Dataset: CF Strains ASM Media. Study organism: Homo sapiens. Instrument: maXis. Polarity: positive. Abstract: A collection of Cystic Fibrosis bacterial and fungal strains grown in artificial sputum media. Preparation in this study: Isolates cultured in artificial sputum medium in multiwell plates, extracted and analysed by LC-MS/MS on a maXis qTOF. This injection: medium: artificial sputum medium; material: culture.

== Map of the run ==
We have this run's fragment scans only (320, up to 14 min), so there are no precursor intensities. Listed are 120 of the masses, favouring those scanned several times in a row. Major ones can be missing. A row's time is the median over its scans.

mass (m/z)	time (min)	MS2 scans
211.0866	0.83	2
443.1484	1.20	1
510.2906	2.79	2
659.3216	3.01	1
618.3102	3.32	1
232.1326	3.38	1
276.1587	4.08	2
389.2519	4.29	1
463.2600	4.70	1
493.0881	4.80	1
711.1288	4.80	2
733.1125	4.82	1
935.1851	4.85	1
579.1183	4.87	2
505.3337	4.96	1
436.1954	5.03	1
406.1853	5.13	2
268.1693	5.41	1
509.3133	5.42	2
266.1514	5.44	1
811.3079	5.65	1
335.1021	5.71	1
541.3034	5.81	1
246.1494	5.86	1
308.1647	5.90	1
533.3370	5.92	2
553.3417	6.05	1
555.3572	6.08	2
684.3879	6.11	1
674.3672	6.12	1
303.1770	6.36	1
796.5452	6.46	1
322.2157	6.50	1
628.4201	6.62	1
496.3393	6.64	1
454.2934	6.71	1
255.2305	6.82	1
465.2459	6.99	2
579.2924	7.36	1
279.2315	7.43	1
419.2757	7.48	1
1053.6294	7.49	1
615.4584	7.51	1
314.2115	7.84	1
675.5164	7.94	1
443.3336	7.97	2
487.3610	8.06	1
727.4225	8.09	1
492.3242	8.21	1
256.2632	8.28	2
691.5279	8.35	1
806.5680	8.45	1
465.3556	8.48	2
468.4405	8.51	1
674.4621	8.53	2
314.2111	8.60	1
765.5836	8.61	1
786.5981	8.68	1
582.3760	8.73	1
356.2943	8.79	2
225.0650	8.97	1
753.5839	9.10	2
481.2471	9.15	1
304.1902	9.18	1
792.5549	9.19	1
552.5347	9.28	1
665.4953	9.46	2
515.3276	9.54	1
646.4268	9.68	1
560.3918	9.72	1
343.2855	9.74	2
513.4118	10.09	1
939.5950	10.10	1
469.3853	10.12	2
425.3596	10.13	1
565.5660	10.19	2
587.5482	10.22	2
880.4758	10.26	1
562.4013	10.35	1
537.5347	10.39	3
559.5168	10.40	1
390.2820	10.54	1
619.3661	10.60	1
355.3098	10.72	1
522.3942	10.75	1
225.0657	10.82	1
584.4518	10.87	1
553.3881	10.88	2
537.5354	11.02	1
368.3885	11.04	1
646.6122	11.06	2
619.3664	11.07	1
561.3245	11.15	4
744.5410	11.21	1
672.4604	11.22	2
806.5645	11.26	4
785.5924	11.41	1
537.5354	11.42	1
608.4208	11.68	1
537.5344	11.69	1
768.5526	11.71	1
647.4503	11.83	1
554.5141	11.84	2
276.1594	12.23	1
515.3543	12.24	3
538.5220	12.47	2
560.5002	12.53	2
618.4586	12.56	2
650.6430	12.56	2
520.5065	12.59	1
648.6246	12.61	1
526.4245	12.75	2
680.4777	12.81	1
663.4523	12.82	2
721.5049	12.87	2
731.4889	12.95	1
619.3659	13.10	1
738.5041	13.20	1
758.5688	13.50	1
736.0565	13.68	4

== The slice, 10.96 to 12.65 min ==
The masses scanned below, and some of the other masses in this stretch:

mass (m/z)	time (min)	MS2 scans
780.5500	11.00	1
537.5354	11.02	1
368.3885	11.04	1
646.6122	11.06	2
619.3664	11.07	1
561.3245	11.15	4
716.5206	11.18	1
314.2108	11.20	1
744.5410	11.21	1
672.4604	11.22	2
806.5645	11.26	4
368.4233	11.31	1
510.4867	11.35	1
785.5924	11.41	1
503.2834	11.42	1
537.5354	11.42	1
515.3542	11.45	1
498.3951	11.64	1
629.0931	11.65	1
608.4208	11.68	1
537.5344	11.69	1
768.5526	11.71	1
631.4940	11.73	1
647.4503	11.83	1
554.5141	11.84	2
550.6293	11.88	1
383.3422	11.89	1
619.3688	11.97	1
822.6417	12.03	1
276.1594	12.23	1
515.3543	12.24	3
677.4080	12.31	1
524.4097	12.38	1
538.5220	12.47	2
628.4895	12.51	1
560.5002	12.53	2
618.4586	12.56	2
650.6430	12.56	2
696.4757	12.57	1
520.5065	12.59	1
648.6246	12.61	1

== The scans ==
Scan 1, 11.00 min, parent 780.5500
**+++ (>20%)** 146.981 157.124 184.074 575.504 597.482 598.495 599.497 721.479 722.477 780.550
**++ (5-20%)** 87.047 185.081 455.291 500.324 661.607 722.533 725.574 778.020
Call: Losses from the precursor: C3H9N to 721.479. Tentative composition C42H80NNaO8P+. Likely class: Glycerophospholipids.

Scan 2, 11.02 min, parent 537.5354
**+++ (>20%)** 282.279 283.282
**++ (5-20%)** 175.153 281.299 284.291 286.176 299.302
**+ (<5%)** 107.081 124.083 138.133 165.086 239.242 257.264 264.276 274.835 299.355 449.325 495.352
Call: C34H69N2O2+; most likely C34H68N2O2 as [M+H]+. No structure assigned.
Chance of each structure for C34H68N2O2 [M+H]+: N-[2-(hexadecanoylamino)ethyl]hexadecanamide, CCCCCCCCCCCCCCCC(=O)NCCNC(=O)CCCCCCCCCCCCCCC 20%; 2-hexyl-N-[2-(2-hexyldecanoylamino)ethyl]decanamide, CCCCCCCCC(CCCCCC)C(=O)NCCNC(=O)C(CCCCCC)CCCCCCCC 4%; not listed 76%

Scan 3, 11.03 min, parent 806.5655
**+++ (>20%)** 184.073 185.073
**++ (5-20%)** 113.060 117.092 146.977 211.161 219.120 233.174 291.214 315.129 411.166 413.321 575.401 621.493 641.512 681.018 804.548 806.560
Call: Probably PC 38:6, C46H80NO8P, as [M+H]+.

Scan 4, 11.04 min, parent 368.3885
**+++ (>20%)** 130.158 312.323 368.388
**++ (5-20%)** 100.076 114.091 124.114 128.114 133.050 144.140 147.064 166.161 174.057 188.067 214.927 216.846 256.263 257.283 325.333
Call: Tentative composition C24H50NO+.

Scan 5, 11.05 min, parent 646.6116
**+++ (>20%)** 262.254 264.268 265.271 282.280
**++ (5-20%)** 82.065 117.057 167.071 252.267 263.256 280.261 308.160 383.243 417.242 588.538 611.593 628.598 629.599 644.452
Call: Fragment formulas: 628.598 C42H78NO2+, 282.280 C18H36NO+, 280.261 C18H34NO+, 264.268 C18H34N+, 262.254 C18H32N+, 252.267 C17H34N+. Fragments are those of a ceramide. Mass fits Cer 42:3;O2, C42H79NO3, as [M+H]+.

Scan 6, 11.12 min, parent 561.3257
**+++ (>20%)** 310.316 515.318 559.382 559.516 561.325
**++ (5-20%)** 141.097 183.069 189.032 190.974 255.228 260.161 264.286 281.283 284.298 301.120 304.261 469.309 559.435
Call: Losses from the precursor: CH2O2 to 515.318. Formula: undetermined. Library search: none.

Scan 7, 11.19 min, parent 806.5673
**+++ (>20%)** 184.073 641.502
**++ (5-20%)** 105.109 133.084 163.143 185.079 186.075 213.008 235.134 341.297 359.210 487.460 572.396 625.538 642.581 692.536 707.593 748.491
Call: Probably PC 38:6, C46H80NO8P, as [M+H]+.

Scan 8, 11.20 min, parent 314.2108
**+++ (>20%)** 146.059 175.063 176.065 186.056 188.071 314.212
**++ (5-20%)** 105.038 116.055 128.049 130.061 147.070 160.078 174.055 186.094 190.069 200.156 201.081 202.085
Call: Peaks explained: 202.085 C12H12NO2+, 188.071 C11H10NO2+, 186.056 C11H8NO2+, 174.055 C10H8NO2+, 128.049 C9H6N+. C20H28NO2+; most likely C20H27NO2 as [M+H]+. No structure assigned. Likely class: Quinolines and derivatives.

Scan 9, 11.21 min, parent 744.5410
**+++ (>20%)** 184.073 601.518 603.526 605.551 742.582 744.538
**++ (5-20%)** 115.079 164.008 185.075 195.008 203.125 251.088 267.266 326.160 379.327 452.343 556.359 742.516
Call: Losses from the precursor: C2H8NO4P to 603.526. Formula: undetermined. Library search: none.

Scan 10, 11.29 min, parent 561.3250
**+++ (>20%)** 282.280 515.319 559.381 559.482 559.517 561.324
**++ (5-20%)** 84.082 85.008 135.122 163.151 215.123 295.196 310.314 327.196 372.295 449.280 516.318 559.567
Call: Losses from the precursor: CH2O2 to 515.319. Fragments with one fitting formula: 84.082 C5H10N+. Possible markers: 84.082 (lysine or pipecolate immonium). Formula: undetermined. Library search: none.

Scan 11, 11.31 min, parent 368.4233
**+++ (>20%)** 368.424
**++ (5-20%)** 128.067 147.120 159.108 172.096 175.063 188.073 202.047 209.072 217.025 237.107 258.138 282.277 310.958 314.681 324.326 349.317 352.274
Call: Tentative composition C25H54N+. This scan alone may not settle the call. Much of the strong signal is not assigned to this ion.

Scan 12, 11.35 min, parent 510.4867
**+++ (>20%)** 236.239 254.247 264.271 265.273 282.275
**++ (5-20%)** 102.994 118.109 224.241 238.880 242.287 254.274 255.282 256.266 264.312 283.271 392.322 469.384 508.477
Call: Assigned ions: 264.271 C18H34N+, 256.266 C16H34NO+, 254.247 C16H32NO+, 236.239 C16H30N+. Tentatively the lipid Cer 32:1;O2 (C32H63NO3, [M+H]+). Much of the strong signal is not assigned to this ion.

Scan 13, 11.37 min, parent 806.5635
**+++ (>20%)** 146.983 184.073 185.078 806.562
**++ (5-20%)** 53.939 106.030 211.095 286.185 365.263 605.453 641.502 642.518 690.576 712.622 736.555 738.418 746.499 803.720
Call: Tentative composition C46H81NO8P+. This scan alone may not settle the call.

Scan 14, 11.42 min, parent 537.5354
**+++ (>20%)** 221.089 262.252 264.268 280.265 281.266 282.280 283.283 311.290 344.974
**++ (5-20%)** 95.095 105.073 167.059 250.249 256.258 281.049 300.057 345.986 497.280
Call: Tentative composition C34H69N2O2+. This scan alone may not settle the call.

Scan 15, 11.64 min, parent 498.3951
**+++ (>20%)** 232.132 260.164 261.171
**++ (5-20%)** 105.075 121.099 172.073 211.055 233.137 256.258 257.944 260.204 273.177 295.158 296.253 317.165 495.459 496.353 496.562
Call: Tentative composition C32H52NO3+.

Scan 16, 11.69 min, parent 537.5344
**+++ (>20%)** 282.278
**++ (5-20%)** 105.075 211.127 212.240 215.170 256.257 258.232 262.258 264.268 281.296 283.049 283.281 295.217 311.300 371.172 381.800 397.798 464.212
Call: Assigned ions: 282.278 C18H36NO+, 281.296 C18H37N2+, 264.268 C18H34N+. Tentative composition C34H69N2O2+. Much of the strong signal is not assigned to this ion.

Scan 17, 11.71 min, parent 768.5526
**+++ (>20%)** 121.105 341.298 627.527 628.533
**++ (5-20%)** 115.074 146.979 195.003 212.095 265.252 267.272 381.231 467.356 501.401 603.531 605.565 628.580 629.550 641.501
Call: Tentative composition C43H79NO8P+. Likely class: Glycerophospholipids.

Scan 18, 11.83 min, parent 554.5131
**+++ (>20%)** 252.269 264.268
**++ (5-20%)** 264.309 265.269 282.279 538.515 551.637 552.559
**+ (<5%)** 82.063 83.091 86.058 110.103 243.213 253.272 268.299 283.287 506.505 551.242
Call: Probably Cer 34:1;O3, C34H67NO4, as [M+H]+.

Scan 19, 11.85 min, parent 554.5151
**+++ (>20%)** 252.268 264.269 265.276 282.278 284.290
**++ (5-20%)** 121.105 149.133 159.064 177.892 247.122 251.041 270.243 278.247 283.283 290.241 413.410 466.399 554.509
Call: Probably Cer 34:1;O3, C34H67NO4, as [M+H]+.

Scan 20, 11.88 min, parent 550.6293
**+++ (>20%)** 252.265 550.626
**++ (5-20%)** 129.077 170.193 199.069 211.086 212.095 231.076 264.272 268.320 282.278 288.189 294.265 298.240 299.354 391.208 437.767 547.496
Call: Tentative composition C38H80N+. Much of the strong signal is not assigned to this ion.

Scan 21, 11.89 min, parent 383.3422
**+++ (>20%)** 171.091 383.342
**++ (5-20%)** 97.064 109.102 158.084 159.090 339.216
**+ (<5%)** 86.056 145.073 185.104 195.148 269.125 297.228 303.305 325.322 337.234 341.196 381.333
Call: Tentative composition C26H43N2+.

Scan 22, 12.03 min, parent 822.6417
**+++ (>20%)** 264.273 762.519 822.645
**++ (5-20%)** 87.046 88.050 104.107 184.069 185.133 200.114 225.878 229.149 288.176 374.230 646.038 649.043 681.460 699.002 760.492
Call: Tentative composition C46H89NNaO9+. Another ion of the same compound would help confirm this.

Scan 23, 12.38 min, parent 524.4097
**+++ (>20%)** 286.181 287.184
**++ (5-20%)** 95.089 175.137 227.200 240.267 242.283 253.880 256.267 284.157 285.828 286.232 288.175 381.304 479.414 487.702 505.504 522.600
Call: Tentative composition C34H54NO3+.

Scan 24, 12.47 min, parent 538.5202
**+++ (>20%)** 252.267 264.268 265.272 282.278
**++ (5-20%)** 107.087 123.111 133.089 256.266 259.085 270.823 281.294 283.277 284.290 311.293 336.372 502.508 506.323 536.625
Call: Fragment formulas: 311.293 C20H39O2+, 282.278 C18H36NO+, 264.268 C18H34N+, 252.267 C17H34N+. The fragments point to ceramide: Cer 18:1;O2/16:0, C34H67NO3, [M+H]+.

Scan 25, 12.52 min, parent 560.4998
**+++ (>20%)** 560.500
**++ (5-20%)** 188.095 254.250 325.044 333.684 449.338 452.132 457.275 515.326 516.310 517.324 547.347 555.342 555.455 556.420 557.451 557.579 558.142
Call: Comes out with scan 24, and the two masses fit one molecule, C34H67NO3, as [M+H]+ there and [M+Na]+ here. So this ion is probably C34H67NNaO3+.

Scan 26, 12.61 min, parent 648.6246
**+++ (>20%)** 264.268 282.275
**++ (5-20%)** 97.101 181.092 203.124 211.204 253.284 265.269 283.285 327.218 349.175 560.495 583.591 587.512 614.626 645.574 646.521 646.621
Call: Fragment formulas: 264.268 C18H34N+, 211.204 C14H27O+, 97.101 C7H13+. Probably Cer 42:2;O2, C42H81NO3, as [M+H]+.

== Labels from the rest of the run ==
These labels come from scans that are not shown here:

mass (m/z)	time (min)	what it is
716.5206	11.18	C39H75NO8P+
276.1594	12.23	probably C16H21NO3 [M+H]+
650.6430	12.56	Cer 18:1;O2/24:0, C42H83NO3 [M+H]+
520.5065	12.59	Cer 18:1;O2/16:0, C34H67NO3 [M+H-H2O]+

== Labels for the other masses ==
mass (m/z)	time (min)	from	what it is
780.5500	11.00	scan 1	tentatively C42H80NNaO8P+
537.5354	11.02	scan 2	probably C34H68N2O2 [M+H]+
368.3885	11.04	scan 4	tentatively C24H50NO+
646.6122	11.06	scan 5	Cer 42:3;O2, C42H79NO3 [M+H]+
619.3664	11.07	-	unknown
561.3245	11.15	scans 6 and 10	unknown
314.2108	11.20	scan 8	probably C20H27NO2 [M+H]+
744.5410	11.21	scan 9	unknown
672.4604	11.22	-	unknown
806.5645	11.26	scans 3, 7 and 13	likely PC 38:6, C46H80NO8P [M+H]+
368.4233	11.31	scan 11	tentatively C25H54N+ (the spectrum may be mixed)
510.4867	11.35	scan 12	tentatively Cer 32:1;O2, C32H63NO3 [M+H]+ (the spectrum may be mixed)
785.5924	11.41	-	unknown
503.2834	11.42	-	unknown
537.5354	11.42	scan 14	tentatively C34H69N2O2+
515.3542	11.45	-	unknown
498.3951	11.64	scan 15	tentatively C32H52NO3+
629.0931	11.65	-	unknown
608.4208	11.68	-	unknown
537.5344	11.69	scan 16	tentatively C34H69N2O2+ (the spectrum may be mixed)
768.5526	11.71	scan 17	tentatively C43H79NO8P+
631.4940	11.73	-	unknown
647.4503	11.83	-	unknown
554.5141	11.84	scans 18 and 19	likely Cer 34:1;O3, C34H67NO4 [M+H]+
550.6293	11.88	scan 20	tentatively C38H80N+ (the spectrum may be mixed)
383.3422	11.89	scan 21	tentatively C26H43N2+
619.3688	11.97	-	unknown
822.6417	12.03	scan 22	tentatively C46H89NNaO9+
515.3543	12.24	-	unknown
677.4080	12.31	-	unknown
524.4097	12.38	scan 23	tentatively C34H54NO3+
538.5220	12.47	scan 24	Cer 18:1;O2/16:0, C34H67NO3 [M+H]+
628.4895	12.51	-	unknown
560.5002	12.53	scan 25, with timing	probably [M+Na]+ of the molecule that gives 538.5220 (Cer 18:1;O2/16:0)
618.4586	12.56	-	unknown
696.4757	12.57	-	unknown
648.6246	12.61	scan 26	likely Cer 42:2;O2, C42H81NO3 [M+H]+

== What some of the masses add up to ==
- At 12.47 min, 2 masses probably come from one molecule, Cer 18:1;O2/16:0 (C34H67NO3): 538.5220 [M+H]+ and 560.5002 [M+Na]+.